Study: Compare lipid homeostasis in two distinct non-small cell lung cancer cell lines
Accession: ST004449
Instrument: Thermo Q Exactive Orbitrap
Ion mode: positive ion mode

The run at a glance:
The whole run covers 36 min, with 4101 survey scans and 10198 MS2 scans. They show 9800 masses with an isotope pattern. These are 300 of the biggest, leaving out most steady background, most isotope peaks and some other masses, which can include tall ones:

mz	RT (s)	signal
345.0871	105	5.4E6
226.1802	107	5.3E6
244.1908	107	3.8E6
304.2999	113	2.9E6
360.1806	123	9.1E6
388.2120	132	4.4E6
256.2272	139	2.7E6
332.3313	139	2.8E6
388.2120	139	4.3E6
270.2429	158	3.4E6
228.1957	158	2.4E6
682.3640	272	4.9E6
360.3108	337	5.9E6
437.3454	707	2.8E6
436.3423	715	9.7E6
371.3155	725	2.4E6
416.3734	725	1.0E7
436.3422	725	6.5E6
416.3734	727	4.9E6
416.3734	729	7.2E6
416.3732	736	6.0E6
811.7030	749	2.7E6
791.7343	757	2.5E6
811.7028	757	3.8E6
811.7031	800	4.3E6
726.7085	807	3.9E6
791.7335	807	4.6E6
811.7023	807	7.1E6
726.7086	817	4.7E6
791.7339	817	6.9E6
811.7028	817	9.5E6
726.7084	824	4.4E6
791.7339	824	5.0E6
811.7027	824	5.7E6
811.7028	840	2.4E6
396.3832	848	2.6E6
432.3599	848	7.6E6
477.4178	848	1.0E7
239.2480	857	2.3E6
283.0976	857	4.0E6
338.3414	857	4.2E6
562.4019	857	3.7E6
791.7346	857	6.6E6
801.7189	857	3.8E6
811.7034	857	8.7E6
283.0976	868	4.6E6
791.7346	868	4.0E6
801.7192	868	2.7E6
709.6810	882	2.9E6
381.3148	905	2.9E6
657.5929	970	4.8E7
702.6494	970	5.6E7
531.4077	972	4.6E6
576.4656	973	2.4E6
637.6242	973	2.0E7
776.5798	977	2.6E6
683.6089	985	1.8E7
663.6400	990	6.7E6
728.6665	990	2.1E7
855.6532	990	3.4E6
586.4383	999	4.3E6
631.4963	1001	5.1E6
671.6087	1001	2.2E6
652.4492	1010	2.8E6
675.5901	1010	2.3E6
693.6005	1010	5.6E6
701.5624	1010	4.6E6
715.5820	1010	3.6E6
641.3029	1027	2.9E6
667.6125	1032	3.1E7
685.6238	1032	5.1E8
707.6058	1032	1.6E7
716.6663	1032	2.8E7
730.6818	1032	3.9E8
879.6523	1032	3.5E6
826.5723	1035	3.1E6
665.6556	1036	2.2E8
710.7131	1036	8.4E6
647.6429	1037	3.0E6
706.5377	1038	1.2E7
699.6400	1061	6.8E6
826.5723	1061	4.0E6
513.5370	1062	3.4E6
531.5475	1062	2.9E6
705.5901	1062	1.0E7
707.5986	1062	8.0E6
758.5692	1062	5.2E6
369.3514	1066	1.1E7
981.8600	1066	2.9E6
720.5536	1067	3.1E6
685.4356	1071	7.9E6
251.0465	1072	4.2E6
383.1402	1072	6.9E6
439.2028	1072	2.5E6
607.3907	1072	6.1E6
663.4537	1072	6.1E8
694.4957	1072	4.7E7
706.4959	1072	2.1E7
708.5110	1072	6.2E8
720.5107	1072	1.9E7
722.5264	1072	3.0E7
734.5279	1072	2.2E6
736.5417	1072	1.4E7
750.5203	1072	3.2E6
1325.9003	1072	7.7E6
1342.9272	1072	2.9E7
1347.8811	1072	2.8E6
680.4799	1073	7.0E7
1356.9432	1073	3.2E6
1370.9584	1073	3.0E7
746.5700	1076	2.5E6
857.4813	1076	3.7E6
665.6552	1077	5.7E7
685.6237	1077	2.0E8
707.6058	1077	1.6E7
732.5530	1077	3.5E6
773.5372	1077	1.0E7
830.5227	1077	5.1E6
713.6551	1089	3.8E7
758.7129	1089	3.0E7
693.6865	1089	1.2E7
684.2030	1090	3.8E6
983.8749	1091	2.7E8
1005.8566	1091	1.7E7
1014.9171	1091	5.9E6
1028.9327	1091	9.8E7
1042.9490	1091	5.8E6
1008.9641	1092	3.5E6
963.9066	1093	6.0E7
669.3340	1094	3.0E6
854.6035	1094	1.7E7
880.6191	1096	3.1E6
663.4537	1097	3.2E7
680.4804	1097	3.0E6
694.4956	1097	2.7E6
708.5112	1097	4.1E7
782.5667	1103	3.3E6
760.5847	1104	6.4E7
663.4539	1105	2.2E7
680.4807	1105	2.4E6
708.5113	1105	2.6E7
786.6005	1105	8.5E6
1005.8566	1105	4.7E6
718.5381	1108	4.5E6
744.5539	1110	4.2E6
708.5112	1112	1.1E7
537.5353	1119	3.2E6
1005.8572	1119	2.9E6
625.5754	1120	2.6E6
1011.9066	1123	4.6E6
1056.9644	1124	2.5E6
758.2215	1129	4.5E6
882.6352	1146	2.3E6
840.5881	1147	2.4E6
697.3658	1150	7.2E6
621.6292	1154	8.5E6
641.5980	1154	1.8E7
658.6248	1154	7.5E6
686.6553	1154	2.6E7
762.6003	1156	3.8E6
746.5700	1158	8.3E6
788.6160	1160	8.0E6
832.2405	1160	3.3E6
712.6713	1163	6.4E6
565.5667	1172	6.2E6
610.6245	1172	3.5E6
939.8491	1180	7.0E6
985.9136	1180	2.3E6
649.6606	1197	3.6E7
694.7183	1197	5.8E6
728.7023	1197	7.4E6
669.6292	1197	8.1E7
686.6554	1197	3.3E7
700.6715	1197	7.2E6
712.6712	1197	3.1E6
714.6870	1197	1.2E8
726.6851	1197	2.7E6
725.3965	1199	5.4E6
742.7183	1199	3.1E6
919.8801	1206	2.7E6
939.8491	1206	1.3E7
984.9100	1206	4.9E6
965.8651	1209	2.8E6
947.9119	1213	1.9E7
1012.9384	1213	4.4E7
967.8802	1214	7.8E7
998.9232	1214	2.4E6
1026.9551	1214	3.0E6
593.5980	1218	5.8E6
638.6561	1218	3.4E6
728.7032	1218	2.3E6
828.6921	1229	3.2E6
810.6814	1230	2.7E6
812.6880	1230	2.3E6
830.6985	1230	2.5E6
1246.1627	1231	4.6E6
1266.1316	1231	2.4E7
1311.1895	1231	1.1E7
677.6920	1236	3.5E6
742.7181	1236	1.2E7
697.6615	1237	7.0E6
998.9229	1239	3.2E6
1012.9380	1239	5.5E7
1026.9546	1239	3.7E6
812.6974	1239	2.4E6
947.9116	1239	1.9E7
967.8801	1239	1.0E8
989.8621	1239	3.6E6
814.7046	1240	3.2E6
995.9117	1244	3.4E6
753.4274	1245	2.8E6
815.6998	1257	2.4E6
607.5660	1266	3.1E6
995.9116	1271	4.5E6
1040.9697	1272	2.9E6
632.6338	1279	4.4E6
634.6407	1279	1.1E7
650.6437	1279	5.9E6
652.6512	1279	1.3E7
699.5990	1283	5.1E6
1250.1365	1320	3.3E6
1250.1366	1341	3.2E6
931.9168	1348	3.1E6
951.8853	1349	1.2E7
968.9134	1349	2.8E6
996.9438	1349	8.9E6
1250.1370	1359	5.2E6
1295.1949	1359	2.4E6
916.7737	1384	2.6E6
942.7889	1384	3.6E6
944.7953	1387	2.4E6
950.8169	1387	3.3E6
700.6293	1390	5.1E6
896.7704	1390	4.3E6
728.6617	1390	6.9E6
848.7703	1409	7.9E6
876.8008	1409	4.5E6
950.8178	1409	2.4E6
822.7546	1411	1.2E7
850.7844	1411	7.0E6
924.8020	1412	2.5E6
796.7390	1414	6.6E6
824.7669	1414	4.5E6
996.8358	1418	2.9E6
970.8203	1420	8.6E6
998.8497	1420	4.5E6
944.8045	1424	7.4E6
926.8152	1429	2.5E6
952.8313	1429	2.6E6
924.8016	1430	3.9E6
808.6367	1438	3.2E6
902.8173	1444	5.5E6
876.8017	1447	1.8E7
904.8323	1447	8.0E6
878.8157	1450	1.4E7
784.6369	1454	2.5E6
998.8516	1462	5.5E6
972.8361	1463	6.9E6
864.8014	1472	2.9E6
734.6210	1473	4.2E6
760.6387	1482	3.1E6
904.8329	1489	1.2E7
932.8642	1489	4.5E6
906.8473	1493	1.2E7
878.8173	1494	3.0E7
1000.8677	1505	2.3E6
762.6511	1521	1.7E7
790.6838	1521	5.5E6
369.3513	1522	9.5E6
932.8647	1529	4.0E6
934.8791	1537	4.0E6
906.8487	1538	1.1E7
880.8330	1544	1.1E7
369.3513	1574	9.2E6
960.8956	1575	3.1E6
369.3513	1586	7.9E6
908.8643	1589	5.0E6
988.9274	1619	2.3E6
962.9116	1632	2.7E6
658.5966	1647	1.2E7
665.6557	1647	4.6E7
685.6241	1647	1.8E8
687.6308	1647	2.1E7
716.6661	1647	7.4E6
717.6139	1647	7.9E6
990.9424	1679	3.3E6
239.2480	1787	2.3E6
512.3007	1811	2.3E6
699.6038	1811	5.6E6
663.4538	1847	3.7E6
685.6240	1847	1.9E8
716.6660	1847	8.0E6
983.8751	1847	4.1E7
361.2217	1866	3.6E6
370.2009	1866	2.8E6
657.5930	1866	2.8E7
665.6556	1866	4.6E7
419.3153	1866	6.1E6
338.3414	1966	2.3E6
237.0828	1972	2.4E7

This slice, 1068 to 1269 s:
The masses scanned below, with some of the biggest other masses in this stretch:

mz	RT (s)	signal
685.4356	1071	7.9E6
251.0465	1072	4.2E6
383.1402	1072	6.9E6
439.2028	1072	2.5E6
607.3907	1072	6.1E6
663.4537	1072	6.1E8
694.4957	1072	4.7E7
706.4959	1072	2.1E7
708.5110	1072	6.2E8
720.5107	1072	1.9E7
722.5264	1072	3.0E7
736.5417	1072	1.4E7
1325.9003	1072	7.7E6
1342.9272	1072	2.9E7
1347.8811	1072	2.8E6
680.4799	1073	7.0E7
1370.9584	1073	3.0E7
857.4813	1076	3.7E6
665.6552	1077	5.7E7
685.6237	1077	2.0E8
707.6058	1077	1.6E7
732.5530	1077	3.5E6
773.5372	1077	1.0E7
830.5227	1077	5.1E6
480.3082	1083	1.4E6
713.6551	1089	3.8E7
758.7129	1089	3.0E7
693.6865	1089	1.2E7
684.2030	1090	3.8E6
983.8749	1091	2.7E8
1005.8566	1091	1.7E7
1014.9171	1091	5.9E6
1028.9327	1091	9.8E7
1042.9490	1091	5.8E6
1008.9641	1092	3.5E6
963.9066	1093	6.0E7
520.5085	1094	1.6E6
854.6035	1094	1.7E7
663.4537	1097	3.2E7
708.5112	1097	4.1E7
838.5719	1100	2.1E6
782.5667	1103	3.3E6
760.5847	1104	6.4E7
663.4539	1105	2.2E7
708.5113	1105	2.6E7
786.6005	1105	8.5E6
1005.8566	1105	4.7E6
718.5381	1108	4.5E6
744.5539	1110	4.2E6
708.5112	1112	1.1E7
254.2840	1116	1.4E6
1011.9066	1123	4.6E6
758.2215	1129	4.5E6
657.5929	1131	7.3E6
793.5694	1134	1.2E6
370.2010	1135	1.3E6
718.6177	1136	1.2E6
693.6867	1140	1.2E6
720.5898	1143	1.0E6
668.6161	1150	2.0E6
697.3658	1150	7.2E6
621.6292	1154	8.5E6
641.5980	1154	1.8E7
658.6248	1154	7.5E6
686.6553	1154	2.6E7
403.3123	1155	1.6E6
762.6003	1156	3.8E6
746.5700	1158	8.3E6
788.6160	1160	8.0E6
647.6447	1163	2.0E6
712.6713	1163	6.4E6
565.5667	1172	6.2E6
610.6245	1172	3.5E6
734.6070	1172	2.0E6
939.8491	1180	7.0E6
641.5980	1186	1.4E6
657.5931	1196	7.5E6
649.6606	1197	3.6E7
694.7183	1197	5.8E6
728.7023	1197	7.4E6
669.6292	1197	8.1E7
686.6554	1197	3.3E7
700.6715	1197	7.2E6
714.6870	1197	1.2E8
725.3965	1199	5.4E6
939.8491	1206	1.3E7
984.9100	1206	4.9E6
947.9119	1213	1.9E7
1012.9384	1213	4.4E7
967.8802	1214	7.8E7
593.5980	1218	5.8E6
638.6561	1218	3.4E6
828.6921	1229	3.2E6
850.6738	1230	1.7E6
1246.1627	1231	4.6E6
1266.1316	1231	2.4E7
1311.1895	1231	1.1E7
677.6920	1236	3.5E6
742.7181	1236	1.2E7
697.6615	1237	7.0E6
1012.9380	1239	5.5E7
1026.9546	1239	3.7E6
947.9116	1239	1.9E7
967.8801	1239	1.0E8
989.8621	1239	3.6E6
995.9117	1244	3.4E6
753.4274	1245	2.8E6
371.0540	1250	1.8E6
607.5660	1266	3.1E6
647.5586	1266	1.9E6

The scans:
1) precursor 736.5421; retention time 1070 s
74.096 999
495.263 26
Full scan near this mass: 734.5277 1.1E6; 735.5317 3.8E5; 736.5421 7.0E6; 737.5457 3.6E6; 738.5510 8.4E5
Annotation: Tentative formulas, best first: C46H75NO4P+ 0.32. Low-mass fragments fit 74.096 C4H12N+.

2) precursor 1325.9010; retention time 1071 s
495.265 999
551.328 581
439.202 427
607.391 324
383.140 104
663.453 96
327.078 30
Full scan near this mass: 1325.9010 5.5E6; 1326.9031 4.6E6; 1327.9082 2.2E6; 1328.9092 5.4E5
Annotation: [2M+H]+ of C42H63O4P, probably Tris(2,4-di-tert-butylphenyl)phosphate, CC(C)(C)c1ccc(OP(=O)(Oc2ccc(C(C)(C)C)cc2C(C)(C)C)Oc2ccc(C(C)(C)C)cc2C(C)(C)C)c(C(C)(C)C)c1. Class: Organic phosphoric acids and derivatives. This ion alone may not settle the call.
Peak assignments: 495.265 C30H40O4P+; 439.202 C26H32O4P+; 383.140 C22H24O4P+

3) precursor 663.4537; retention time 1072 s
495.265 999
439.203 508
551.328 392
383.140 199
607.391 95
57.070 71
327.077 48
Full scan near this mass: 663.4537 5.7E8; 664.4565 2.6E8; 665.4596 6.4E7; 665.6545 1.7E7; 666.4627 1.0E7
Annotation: Elutes with scan 2, and together they fit one molecule, C42H63O4P, as [2M+H]+ there and [M+H]+ here. Level 2: Tris(2,4-di-tert-butylphenyl)phosphate | C42H63O4P | [M+H]+ | CC(C)(C)c1ccc(OP(=O)(Oc2ccc(C(C)(C)C)cc2C(C)(C)C)Oc2ccc(C(C)(C)C)cc2C(C)(C)C)c(C(C)(C)C)c1.
Peak assignments: 607.391 C38H56O4P+; 551.328 C34H48O4P+; 495.265 C30H40O4P+; 439.203 C26H32O4P+; 383.140 C22H24O4P+

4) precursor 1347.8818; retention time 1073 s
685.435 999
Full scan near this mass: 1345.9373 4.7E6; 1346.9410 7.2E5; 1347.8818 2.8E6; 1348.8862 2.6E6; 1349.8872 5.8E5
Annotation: Comes out with scan 2, and together they fit one molecule, C42H63O4P, as [2M+H]+ there and [2M+Na]+ here. That would make the ion C84H126NaO8P2+.

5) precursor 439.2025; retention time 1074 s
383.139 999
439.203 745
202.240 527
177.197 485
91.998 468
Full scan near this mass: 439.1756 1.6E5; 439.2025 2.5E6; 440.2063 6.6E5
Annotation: Elutes with scan 2, which has this ion among its fragments, so it may be a piece broken off in the ion source. Going by this scan only: Tentative composition C26H32O4P+. May be an in-source fragment.

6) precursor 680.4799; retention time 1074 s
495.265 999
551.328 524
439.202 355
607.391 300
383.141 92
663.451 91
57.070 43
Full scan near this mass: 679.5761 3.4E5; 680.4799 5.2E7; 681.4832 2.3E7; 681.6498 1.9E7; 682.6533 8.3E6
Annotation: Elutes with scan 2, and together they fit one molecule, C42H63O4P, as [2M+H]+ there and [M+NH4]+ here. [M+NH4]+ of C42H63O4P, probably Tris(2,4-di-tert-butylphenyl)phosphate, CC(C)(C)c1ccc(OP(=O)(Oc2ccc(C(C)(C)C)cc2C(C)(C)C)Oc2ccc(C(C)(C)C)cc2C(C)(C)C)c(C(C)(C)C)c1.
Structure candidates for C42H63O4P [M+NH4]+, most likely first: Tris(2,4-di-tert-butylphenyl)phosphate, CC(C)(C)c1ccc(OP(=O)(Oc2ccc(C(C)(C)C)cc2C(C)(C)C)Oc2ccc(C(C)(C)C)cc2C(C)(C)C)c(C(C)(C)C)c1 84%; none of these 16%
Peak assignments: 663.451 C42H64O4P+; 607.391 C38H56O4P+; 551.328 C34H48O4P+; 495.265 C30H40O4P+; 439.202 C26H32O4P+; 383.141 C22H24O4P+; 57.070 C4H9+ (*C(C)(C)C)

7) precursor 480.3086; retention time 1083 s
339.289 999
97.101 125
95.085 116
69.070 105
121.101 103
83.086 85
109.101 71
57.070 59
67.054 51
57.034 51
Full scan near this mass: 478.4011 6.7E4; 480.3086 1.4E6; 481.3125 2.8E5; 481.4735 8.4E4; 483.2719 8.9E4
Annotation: lysophosphatidylethanolamine; LPE 18:1; C23H46NO7P; [M+H]+. Double-bond position and branching are not determined.
Peak assignments: 339.289 C21H39O3+; 121.101 C9H13+; 109.101 C8H13+; 97.101 C7H13+; 95.085 C7H11+; 83.086 C6H11+; 69.070 C5H9+; 67.054 C5H7+; 57.070 C4H9+; 57.034 C3H5O+

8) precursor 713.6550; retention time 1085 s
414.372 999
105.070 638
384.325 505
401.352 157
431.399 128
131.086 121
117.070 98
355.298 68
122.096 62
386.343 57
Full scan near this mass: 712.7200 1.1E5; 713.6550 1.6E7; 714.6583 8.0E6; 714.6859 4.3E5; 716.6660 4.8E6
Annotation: Formula C46H84N2O3 ([M+H]+), rings plus double bonds: 6. No structure assigned.
Peak assignments: 431.399 C28H51N2O+; 414.372 C28H48NO+; 401.352 C26H45N2O+; 386.343 C26H44NO+; 384.325 C26H42NO+; 355.298 C25H39O+; 131.086 C10H11+; 122.096 C8H12N+; 117.070 C9H9+; 105.070 C8H9+

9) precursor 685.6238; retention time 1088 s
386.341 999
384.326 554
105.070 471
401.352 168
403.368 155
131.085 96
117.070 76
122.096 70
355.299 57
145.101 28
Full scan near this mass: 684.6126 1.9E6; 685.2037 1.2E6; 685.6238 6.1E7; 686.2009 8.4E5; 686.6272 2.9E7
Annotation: Tentative composition C44H81N2O3+.
Structure candidates for C44H80N2O3 [M+H]+, most likely first: CCCCCCCCCCCCCCCCCC(=O)NCc1cccc(CNC(=O)CCCCCCCCCCC(O)CCCCCC)c1 15%; CCCCCCCCCCCCCCCCCC(=O)NCc1ccc(CNC(=O)CCCCCCCCCCC(O)CCCCCC)cc1 (in silico) 4%; none of these 81%
Peak assignments: 403.368 C26H47N2O+; 401.352 C26H45N2O+; 386.341 C26H44NO+; 384.326 C26H42NO+; 355.299 C25H39O+; 131.085 C10H11+; 122.096 C8H12N+; 117.070 C9H9+; 105.070 C8H9+

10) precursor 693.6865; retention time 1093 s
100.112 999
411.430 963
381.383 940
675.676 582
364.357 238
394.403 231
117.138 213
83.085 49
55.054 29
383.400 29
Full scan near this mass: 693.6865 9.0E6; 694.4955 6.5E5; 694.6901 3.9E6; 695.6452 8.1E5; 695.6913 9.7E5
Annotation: Tentative composition C44H89N2O3+.
Peak assignments: 675.676 C44H87N2O2+; 411.430 C26H55N2O+; 394.403 C26H52NO+; 381.383 C24H49N2O+; 364.357 C24H46NO+; 117.138 C6H17N2+; 100.112 C6H14N+; 83.085 C6H11+

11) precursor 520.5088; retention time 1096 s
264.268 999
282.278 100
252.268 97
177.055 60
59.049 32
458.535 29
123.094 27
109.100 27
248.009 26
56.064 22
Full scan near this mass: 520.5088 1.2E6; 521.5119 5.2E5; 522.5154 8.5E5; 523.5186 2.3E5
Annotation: Fragments are those of a ceramide. Mass fits Cer 18:1;O2/16:0, C34H67NO3, as [M+H-H2O]+.
Peak assignments: 282.278 C18H36NO+; 264.268 C18H34N+; 252.268 C17H34N+

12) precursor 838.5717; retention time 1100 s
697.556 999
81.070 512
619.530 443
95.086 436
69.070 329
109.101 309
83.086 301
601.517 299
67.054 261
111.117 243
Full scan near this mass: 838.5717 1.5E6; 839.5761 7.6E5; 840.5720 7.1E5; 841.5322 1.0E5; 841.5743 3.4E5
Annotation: Low-mass fragments fit 111.117 C8H15+, 109.101 C8H13+, 95.086 C7H11+, 83.086 C6H11+, 81.070 C6H9+, 69.070 C5H9+, 67.054 C5H7+.

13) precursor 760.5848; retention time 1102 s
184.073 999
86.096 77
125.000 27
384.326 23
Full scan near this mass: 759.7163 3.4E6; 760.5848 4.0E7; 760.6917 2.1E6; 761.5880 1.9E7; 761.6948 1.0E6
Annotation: PC 34:1, C42H82NO8P, [M+H]+; phosphatidylcholine by its class-specific fragments.
Peak assignments: 184.073 C5H15NO4P+; 86.096 C5H12N+

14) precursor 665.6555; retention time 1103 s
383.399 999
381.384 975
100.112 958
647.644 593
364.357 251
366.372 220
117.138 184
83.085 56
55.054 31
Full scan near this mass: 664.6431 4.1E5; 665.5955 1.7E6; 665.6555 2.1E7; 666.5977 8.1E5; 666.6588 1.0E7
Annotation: C42H85N2O3+; most likely C42H84N2O3 as [M+H]+. No structure assigned.
Structure candidates for C42H84N2O3 [M+H]+, most likely first: CCCCCCCCCCCCCCCCCC(=O)NCCCCCCNC(=O)CCCCCCCCCCC(O)CCCCCC (in silico) 18%; CCCCCCCCCCCCCCCCCC(=O)NCCCCCCNC(=O)CC(O)CCCCCCCCCCCCCCC (in silico) 3%; none of these 79%
Peak assignments: 647.644 C42H83N2O2+; 383.399 C24H51N2O+; 381.384 C24H49N2O+; 366.372 C24H48NO+; 364.357 C24H46NO+; 117.138 C6H17N2+; 100.112 C6H14N+; 83.085 C6H11+

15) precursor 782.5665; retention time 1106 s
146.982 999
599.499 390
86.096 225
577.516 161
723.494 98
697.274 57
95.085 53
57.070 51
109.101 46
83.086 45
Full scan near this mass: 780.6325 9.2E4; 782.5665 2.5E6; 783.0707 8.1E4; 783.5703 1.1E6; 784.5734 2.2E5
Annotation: Comes out with scan 13, and together they fit one molecule, C42H82NO8P, as [M+H]+ there and [M+Na]+ here. Lipid PC 34:1 (C42H82NO8P, [M+Na]+); chains and positions are not fixed.
Peak assignments: 723.494 C39H73NaO8P+; 599.499 C37H68NaO4+; 146.982 C2H5NaO4P+; 109.101 C8H13+; 95.085 C7H11+; 86.096 C5H12N+; 83.086 C6H11+; 57.070 C4H9+

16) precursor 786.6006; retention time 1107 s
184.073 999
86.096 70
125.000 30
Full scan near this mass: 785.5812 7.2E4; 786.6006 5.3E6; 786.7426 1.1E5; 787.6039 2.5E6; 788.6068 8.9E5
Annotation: [M+H]+ of PC 36:2, C44H84NO8P (rule-based lipid annotation). Sum composition; the individual chains are not resolved.
Peak assignments: 184.073 C5H15NO4P+; 86.096 C5H12N+

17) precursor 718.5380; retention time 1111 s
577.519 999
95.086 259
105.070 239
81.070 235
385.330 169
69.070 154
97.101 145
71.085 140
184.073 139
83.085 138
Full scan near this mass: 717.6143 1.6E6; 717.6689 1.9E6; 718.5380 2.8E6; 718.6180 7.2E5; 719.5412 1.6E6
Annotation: Ion formula C39H77NO8P+; adduct and structure open. Class: Glycerophospholipids.
Peak assignments: 577.519 C37H69O4+; 385.330 C23H45O4+; 184.073 C5H15NO4P+; 105.070 C8H9+; 97.101 C7H13+; 95.086 C7H11+; 83.085 C6H11+; 81.070 C6H9+; 71.085 C5H11+; 69.070 C5H9+

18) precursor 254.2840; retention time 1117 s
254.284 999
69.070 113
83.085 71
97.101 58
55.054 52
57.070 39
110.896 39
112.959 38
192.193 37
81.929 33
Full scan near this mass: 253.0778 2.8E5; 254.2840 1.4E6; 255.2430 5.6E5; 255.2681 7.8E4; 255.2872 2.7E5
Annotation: Ion formula C17H36N+; adduct and structure open.
Peak assignments: 254.284 precursor; 97.101 C7H13+; 83.085 C6H11+; 69.070 C5H9+; 57.070 C4H9+; 55.054 C4H7+

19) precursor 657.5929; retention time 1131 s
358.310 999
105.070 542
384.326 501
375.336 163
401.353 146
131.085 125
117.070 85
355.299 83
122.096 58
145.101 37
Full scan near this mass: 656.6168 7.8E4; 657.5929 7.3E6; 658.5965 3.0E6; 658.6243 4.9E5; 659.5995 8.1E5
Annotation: Tentative composition C42H77N2O3+.
Peak assignments: 401.353 C26H45N2O+; 384.326 C26H42NO+; 375.336 C24H43N2O+; 358.310 C24H40NO+; 355.299 C25H39O+; 131.085 C10H11+; 122.096 C8H12N+; 117.070 C9H9+; 105.070 C8H9+

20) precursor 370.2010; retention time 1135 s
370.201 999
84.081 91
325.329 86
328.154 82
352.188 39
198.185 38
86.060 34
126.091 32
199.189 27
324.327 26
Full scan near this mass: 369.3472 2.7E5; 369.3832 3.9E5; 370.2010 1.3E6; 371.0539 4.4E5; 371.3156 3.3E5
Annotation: Ion formula C22H28NO4+; adduct and structure open. This scan alone may not settle the call.
Peak assignments: 370.201 precursor; 328.154 C19H22NO4+; 126.091 C7H12NO+; 86.060 C4H8NO+; 84.081 C5H10N+

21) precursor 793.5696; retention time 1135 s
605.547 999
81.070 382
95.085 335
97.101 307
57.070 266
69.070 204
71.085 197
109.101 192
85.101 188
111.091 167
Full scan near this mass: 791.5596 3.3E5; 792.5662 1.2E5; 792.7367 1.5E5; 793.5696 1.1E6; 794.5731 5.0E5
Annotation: Tentatively the lipid PS 35:1 (C41H78NO10P, [M+NH4]+). This scan alone may not settle the call.
Peak assignments: 111.091 C6H11N2+; 109.101 C8H13+; 97.101 C7H13+; 95.085 C7H11+; 85.101 C6H13+; 81.070 C6H9+; 71.085 C5H11+; 69.070 C5H9+; 57.070 C4H9+

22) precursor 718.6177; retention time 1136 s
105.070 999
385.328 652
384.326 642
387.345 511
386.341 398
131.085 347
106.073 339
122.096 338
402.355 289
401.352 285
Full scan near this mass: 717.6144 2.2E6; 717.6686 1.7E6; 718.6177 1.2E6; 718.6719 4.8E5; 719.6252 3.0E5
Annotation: Low-mass fragments fit 131.085 C10H11+, 122.096 C8H12N+, 105.070 C8H9+.

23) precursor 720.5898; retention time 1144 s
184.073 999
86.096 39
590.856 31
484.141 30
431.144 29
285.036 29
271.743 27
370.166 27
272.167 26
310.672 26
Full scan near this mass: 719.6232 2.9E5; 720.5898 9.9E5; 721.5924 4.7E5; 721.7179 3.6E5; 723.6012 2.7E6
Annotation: Lipid: PC O-32:0 (C40H82NO7P, [M+H]+). Sum composition; the individual chains are not resolved.
Peak assignments: 184.073 C5H15NO4P+

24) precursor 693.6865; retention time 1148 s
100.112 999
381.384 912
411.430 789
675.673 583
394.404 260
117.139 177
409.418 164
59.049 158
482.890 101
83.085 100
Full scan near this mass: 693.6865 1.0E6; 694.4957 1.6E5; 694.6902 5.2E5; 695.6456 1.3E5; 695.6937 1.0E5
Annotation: Tentative composition C44H89N2O3+.
Peak assignments: 675.673 C44H87N2O2+; 411.430 C26H55N2O+; 394.404 C26H52NO+; 381.384 C24H49N2O+; 117.139 C6H17N2+; 100.112 C6H14N+; 83.085 C6H11+; 59.049 C3H7O+

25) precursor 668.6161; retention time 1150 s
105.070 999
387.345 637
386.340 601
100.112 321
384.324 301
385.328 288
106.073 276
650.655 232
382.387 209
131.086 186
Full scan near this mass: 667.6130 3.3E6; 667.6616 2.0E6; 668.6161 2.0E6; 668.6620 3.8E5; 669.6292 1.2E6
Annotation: Tentative formulas, best first: C41H82NO5+ 0.35. Low-mass fragments fit 131.086 C10H11+, 105.070 C8H9+, 100.112 C6H14N+.

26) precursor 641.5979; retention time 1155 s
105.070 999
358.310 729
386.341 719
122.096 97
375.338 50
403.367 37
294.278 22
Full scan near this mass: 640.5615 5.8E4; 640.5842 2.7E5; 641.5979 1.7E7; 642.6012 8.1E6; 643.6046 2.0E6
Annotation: C42H77N2O2+; most likely C42H76N2O2 as [M+H]+. No structure assigned.
Structure candidates for C42H76N2O2 [M+H]+, most likely first: CCCCCCCCCCCCCCCCCC(=O)NCc1cccc(CNC(=O)CCCCCCCCCCCCCCC)c1 (in silico) 21%; none of these 79%
Peak assignments: 386.341 C26H44NO+; 375.338 C24H43N2O+; 358.310 C24H40NO+; 122.096 C8H12N+; 105.070 C8H9+

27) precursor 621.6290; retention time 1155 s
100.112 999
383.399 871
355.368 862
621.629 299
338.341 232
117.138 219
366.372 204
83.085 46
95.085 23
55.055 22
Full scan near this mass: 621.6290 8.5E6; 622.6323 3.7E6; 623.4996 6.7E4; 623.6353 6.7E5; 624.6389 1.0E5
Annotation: C40H81N2O2+; most likely C40H80N2O2 as [M+H]+. No structure assigned. Class: Fatty Acyls.
Structure candidates for C40H80N2O2 [M+H]+, most likely first: CCCCCCCCCCCCCCCCCC(=O)NCCCCCCNC(=O)CCCCCCCCCCCCCCC (in silico) 19%; N-[(5R)-5-(hexadecanoylamino)hexyl]octadecanamide, CCCCCCCCCCCCCCCCCC(=O)NCCCCC(C)NC(=O)CCCCCCCCCCCCCCC 7%; N-[(2R)-6-(hexadecanoylamino)hexan-2-yl]octadecanamide, CCCCCCCCCCCCCCCCCC(=O)NC(C)CCCCNC(=O)CCCCCCCCCCCCCCC 4%; none of these 70%
Peak assignments: 621.629 precursor; 383.399 C24H51N2O+; 366.372 C24H48NO+; 355.368 C22H47N2O+; 338.341 C22H44NO+; 117.138 C6H17N2+; 100.112 C6H14N+; 83.085 C6H11+

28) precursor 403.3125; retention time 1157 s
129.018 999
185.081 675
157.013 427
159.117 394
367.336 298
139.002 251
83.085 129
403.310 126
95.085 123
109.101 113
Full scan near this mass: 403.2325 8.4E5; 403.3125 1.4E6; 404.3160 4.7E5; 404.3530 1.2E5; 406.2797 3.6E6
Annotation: Losses from the precursor: HCl to 367.336. Low-mass fragments fit 159.117 C12H15+, 157.013 C6H5O5+, 109.101 C8H13+, 95.085 C7H11+, 83.085 C6H11+.

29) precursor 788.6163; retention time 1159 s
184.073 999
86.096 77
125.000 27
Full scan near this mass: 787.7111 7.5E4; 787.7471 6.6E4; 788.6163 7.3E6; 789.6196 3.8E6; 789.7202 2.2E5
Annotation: PC 36:1, C44H86NO8P, [M+H]+; phosphatidylcholine by its class-specific fragments. Only the total of carbons and double bonds is known.
Peak assignments: 184.073 C5H15NO4P+; 86.096 C5H12N+

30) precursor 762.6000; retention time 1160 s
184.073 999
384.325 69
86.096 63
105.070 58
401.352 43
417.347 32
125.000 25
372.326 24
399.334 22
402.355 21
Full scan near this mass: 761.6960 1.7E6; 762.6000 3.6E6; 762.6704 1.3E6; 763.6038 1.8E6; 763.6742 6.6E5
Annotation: Fragments are those of a phosphatidylcholine. Mass fits PC 34:0, C42H84NO8P, as [M+H]+.
Peak assignments: 384.325 C26H42NO+; 184.073 C5H15NO4P+; 105.070 C8H9+; 86.096 C5H12N+

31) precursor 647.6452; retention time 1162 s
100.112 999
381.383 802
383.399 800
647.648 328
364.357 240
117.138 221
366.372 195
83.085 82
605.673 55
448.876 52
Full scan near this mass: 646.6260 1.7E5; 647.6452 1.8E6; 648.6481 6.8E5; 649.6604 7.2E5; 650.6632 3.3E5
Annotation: C42H83N2O2+; most likely C42H82N2O2 as [M+H]+. No structure assigned.
Structure candidates for C42H82N2O2 [M+H]+, most likely first: CCCCCCCCC=CCCCCCCCC(=O)NCCCCC(C)NC(=O)CCCCCCCCCCCCCCCCC 20%; CCCCCCCCC=CCCCCCCCC(=O)NCCCCCCNC(=O)CCCCCCCCCCCCCCCCC (in silico) 13%; none of these 67%
Peak assignments: 647.648 precursor; 383.399 C24H51N2O+; 381.383 C24H49N2O+; 366.372 C24H48NO+; 364.357 C24H46NO+; 117.138 C6H17N2+; 100.112 C6H14N+; 83.085 C6H11+

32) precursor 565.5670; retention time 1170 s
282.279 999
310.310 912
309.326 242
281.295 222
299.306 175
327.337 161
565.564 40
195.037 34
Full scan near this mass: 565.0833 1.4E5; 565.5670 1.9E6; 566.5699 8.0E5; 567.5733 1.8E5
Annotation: Likely N-[2-(hexadecanoylamino)ethyl]octadecanamide, CCCCCCCCCCCCCCCCCC(=O)NCCNC(=O)CCCCCCCCCCCCCCC or a close isomer (C36H72N2O2, [M+H]+). Class: Fatty Acyls.
Peak assignments: 565.564 precursor; 327.337 C20H43N2O+; 310.310 C20H40NO+; 309.326 C20H41N2+; 299.306 C18H39N2O+; 282.279 C18H36NO+; 281.295 C18H37N2+

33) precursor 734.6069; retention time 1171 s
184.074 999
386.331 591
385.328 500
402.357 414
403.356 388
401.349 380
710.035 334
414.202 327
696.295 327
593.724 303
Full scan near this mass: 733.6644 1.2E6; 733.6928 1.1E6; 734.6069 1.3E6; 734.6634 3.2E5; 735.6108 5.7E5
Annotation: ether phosphatidylcholine; PC O-33:0; C41H84NO7P; [M+H]+. Only the total of carbons and double bonds is known.
Peak assignments: 403.356 C27H47O2+; 402.357 C23H48NO4+; 184.074 C5H15NO4P+

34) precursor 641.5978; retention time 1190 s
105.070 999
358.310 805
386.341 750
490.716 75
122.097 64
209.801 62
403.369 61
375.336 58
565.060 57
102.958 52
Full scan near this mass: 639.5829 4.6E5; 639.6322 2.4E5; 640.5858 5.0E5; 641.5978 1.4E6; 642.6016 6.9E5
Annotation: C42H77N2O2+; most likely C42H76N2O2 as [M+H]+. No structure assigned.
Structure candidates for C42H76N2O2 [M+H]+, most likely first: CCCCCCCCCCCCCCCCCC(=O)NCc1cccc(CNC(=O)CCCCCCCCCCCCCCC)c1 (in silico) 21%; none of these 79%
Peak assignments: 403.369 C26H47N2O+; 386.341 C26H44NO+; 375.336 C24H43N2O+; 358.310 C24H40NO+; 122.097 C8H12N+; 105.070 C8H9+

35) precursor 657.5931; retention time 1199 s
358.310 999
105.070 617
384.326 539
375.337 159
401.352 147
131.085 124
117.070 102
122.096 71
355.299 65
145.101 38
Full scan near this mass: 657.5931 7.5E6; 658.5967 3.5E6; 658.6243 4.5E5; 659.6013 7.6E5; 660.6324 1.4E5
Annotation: Tentative composition C42H77N2O3+.
Peak assignments: 401.352 C26H45N2O+; 384.326 C26H42NO+; 375.337 C24H43N2O+; 358.310 C24H40NO+; 355.299 C25H39O+; 131.085 C10H11+; 122.096 C8H12N+; 117.070 C9H9+; 105.070 C8H9+

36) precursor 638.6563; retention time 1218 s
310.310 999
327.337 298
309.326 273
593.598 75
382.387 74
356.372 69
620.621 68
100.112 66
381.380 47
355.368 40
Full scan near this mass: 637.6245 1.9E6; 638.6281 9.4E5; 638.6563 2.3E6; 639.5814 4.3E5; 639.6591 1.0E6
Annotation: Tentative formulas, best first: C40H84N3O2+ 0.32. Low-mass fragments fit 100.112 C6H14N+.

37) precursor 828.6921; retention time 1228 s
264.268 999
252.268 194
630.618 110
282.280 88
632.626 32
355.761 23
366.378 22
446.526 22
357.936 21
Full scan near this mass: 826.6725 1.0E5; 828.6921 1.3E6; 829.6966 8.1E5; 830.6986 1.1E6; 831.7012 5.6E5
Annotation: Lipid HexCer 42:1;O3 (C48H93NO9, [M+H]+); chains and positions are not fixed.
Peak assignments: 630.618 C42H80NO2+; 282.280 C18H36NO+; 264.268 C18H34N+; 252.268 C17H34N+

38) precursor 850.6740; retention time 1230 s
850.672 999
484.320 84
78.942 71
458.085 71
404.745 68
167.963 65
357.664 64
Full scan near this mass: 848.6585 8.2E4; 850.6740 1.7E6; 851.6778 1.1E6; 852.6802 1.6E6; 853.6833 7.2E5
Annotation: Elutes with scan 37, and the two masses fit one molecule, C48H93NO9, as [M+H]+ there and [M+Na]+ here. That would make the ion C48H93NNaO9+.

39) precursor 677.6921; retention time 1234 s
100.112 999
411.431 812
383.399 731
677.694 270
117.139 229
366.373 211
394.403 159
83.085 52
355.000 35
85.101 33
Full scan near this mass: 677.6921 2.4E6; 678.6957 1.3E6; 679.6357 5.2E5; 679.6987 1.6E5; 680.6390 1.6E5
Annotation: C44H89N2O2+; most likely C44H88N2O2 as [M+H]+. No structure assigned.
Structure candidates for C44H88N2O2 [M+H]+, most likely first: CCCCCCCCCCCCCCCCCCCC(=O)NCCCCCCNC(=O)CCCCCCCCCCCCCCCCC (in silico) 16%; none of these 84%
Peak assignments: 677.694 precursor; 411.431 C26H55N2O+; 394.403 C26H52NO+; 383.399 C24H51N2O+; 366.373 C24H48NO+; 117.139 C6H17N2+; 100.112 C6H14N+; 83.085 C6H11+

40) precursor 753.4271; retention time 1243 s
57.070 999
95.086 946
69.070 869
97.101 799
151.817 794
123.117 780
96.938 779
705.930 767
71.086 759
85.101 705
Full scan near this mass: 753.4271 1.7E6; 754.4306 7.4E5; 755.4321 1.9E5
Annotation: [M+H]+ of C36H64O16; a weak lead is Emmyguyacin A, CCCCCC(CCCCCCCCCCCCCCCC(=O)OC1C(O)C(CO)OC(OC2OC(CO)C(O)C(O)C2O)C1O)OC(=O)C(=O)O or something close to it.
Peak assignments: 123.117 C9H15+; 97.101 C7H13+; 95.086 C7H11+; 85.101 C6H13+; 71.086 C5H11+; 69.070 C5H9+; 57.070 C4H9+

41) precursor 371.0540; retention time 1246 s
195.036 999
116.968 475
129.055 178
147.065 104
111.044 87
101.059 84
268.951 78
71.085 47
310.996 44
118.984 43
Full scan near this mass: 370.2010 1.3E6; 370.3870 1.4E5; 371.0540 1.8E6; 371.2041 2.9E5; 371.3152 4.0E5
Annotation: Likely metal adduct ion.

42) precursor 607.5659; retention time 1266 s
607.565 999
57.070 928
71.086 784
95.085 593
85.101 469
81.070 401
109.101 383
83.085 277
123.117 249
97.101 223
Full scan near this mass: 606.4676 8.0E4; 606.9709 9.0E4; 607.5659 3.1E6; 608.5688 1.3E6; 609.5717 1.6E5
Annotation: Ion formula C39H75O4+; adduct and structure open.
Peak assignments: 607.565 precursor; 123.117 C9H15+; 109.101 C8H13+; 97.101 C7H13+; 95.085 C7H11+; 85.101 C6H13+; 83.085 C6H11+; 81.070 C6H9+; 71.086 C5H11+; 57.070 C4H9+

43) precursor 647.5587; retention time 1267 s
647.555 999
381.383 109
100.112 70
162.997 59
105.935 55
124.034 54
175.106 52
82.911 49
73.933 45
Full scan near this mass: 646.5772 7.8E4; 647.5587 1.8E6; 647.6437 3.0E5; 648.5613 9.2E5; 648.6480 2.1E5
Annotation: Ion formula C39H76NaO5+; adduct and structure open. This ion alone may not settle the call.

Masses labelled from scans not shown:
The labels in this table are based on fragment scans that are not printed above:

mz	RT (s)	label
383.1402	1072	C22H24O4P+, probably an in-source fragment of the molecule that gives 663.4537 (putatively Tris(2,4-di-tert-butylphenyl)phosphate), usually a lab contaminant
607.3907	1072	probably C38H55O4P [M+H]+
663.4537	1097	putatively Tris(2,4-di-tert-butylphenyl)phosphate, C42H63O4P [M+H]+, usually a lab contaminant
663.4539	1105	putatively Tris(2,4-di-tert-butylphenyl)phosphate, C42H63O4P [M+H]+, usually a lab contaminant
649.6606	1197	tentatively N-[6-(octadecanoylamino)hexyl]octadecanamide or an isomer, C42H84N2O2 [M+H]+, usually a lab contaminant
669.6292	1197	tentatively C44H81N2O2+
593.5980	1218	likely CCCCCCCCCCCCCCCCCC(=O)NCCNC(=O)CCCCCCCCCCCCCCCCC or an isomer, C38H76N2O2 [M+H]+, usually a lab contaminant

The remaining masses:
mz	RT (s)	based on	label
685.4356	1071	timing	probably [M+Na]+ of the molecule that gives 663.4537 (putatively Tris(2,4-di-tert-butylphenyl)phosphate), usually a lab contaminant
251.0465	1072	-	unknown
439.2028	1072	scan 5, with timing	C26H32O4P+, probably an in-source fragment of the molecule that gives 663.4537 (putatively Tris(2,4-di-tert-butylphenyl)phosphate), usually a lab contaminant
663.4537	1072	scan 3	putatively Tris(2,4-di-tert-butylphenyl)phosphate, C42H63O4P [M+H]+, usually a lab contaminant
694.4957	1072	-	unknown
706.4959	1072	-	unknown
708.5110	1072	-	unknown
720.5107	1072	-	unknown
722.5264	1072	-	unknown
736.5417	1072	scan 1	unknown
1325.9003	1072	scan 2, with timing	probably [2M+H]+ of the molecule that gives 663.4537 (putatively Tris(2,4-di-tert-butylphenyl)phosphate), usually a lab contaminant
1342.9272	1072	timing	probably [2M+NH4]+ of the molecule that gives 663.4537 (putatively Tris(2,4-di-tert-butylphenyl)phosphate), usually a lab contaminant
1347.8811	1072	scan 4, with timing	probably [2M+Na]+ of the molecule that gives 663.4537 (putatively Tris(2,4-di-tert-butylphenyl)phosphate), usually a lab contaminant
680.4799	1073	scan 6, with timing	probably [M+NH4]+ of the molecule that gives 663.4537 (putatively Tris(2,4-di-tert-butylphenyl)phosphate), usually a lab contaminant
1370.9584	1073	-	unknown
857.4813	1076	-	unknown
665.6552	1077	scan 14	probably C42H84N2O3 [M+H]+
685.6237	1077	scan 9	tentatively C44H81N2O3+
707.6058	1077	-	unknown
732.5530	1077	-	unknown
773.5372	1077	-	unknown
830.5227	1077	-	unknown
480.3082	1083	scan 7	LPE 18:1, C23H46NO7P [M+H]+
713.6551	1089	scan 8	probably C46H84N2O3 [M+H]+
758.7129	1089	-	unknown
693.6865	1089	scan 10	tentatively C44H89N2O3+
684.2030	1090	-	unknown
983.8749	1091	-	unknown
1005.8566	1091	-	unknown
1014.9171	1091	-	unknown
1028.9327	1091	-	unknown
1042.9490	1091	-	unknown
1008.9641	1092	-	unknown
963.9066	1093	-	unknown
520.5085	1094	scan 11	Cer 18:1;O2/16:0, C34H67NO3 [M+H-H2O]+
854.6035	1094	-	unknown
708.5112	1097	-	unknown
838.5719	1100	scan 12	unknown
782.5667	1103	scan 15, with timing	probably [M+Na]+ of the molecule that gives 760.5847 (PC 34:1)
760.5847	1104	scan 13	PC 34:1, C42H82NO8P [M+H]+
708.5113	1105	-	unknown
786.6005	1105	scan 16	PC 36:2, C44H84NO8P [M+H]+
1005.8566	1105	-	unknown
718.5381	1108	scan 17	C39H77NO8P+
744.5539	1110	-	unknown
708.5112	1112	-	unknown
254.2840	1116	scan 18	C17H36N+
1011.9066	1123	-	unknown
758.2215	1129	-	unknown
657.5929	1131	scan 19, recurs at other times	tentatively C42H77N2O3+ (perhaps background, or a peak's tail)
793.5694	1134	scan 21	tentatively PS 35:1, C41H78NO10P [M+NH4]+
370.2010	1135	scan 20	probably C22H28NO4+
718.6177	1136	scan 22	unknown
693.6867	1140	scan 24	tentatively C44H89N2O3+
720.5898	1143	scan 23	PC O-32:0, C40H82NO7P [M+H]+
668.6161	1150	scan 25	unknown
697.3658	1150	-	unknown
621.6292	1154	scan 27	probably C40H80N2O2 [M+H]+
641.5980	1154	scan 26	probably C42H76N2O2 [M+H]+
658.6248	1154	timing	probably [M+NH4]+ of the molecule that gives 641.5980 (C42H76N2O2)
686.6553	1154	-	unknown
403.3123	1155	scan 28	unknown
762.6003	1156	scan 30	PC 34:0, C42H84NO8P [M+H]+
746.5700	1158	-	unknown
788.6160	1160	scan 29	PC 36:1, C44H86NO8P [M+H]+
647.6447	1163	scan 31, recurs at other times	probably C42H82N2O2 [M+H]+ (perhaps background, or a peak's tail)
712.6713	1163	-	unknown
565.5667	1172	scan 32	likely N-[2-(hexadecanoylamino)ethyl]octadecanamide or an isomer, C36H72N2O2 [M+H]+, usually a lab contaminant
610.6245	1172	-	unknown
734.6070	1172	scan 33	PC O-33:0, C41H84NO7P [M+H]+
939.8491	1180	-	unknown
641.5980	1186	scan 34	probably C42H76N2O2 [M+H]+
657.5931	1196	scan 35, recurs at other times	tentatively C42H77N2O3+ (perhaps background, or a peak's tail)
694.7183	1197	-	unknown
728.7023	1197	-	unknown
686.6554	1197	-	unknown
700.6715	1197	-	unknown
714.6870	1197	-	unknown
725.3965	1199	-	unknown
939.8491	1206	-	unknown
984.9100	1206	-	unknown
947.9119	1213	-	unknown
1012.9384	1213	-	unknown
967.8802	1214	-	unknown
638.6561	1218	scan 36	unknown
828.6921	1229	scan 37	HexCer 42:1;O3, C48H93NO9 [M+H]+
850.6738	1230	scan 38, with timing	probably [M+Na]+ of the molecule that gives 828.6921 (HexCer 42:1;O3)
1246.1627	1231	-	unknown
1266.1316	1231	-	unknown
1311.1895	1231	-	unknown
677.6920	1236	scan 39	probably C44H88N2O2 [M+H]+
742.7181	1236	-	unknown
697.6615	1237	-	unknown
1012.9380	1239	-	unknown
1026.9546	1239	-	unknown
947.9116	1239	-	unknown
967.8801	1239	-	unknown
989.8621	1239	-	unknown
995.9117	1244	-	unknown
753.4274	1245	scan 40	tentatively Emmyguyacin A or an isomer, C36H64O16 [M+H]+
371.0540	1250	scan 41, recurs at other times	probably a metal adduct ion (perhaps background, or a peak's tail)
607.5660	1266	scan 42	C39H75O4+
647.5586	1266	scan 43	probably C39H76NaO5+

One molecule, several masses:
- At 1072 s, 8 masses probably come from one molecule, putatively Tris(2,4-di-tert-butylphenyl)phosphate (C42H63O4P), usually a lab contaminant: 663.4537 [M+H]+, 685.4356 [M+Na]+, 680.4799 [M+NH4]+, 1325.9003 [2M+H]+, 1347.8811 [2M+Na]+, 1342.9272 [2M+NH4]+, 383.1402 fragment and 439.2028 fragment.
- At 1104 s, 2 masses probably come from one molecule, PC 34:1 (C42H82NO8P): 760.5847 [M+H]+ and 782.5667 [M+Na]+.
- At 1154 s, 2 masses probably come from one molecule, C42H76N2O2: 641.5980 [M+H]+ and 658.6248 [M+NH4]+.
- At 1229 s, 2 masses probably come from one molecule, HexCer 42:1;O3 (C48H93NO9): 828.6921 [M+H]+ and 850.6738 [M+Na]+.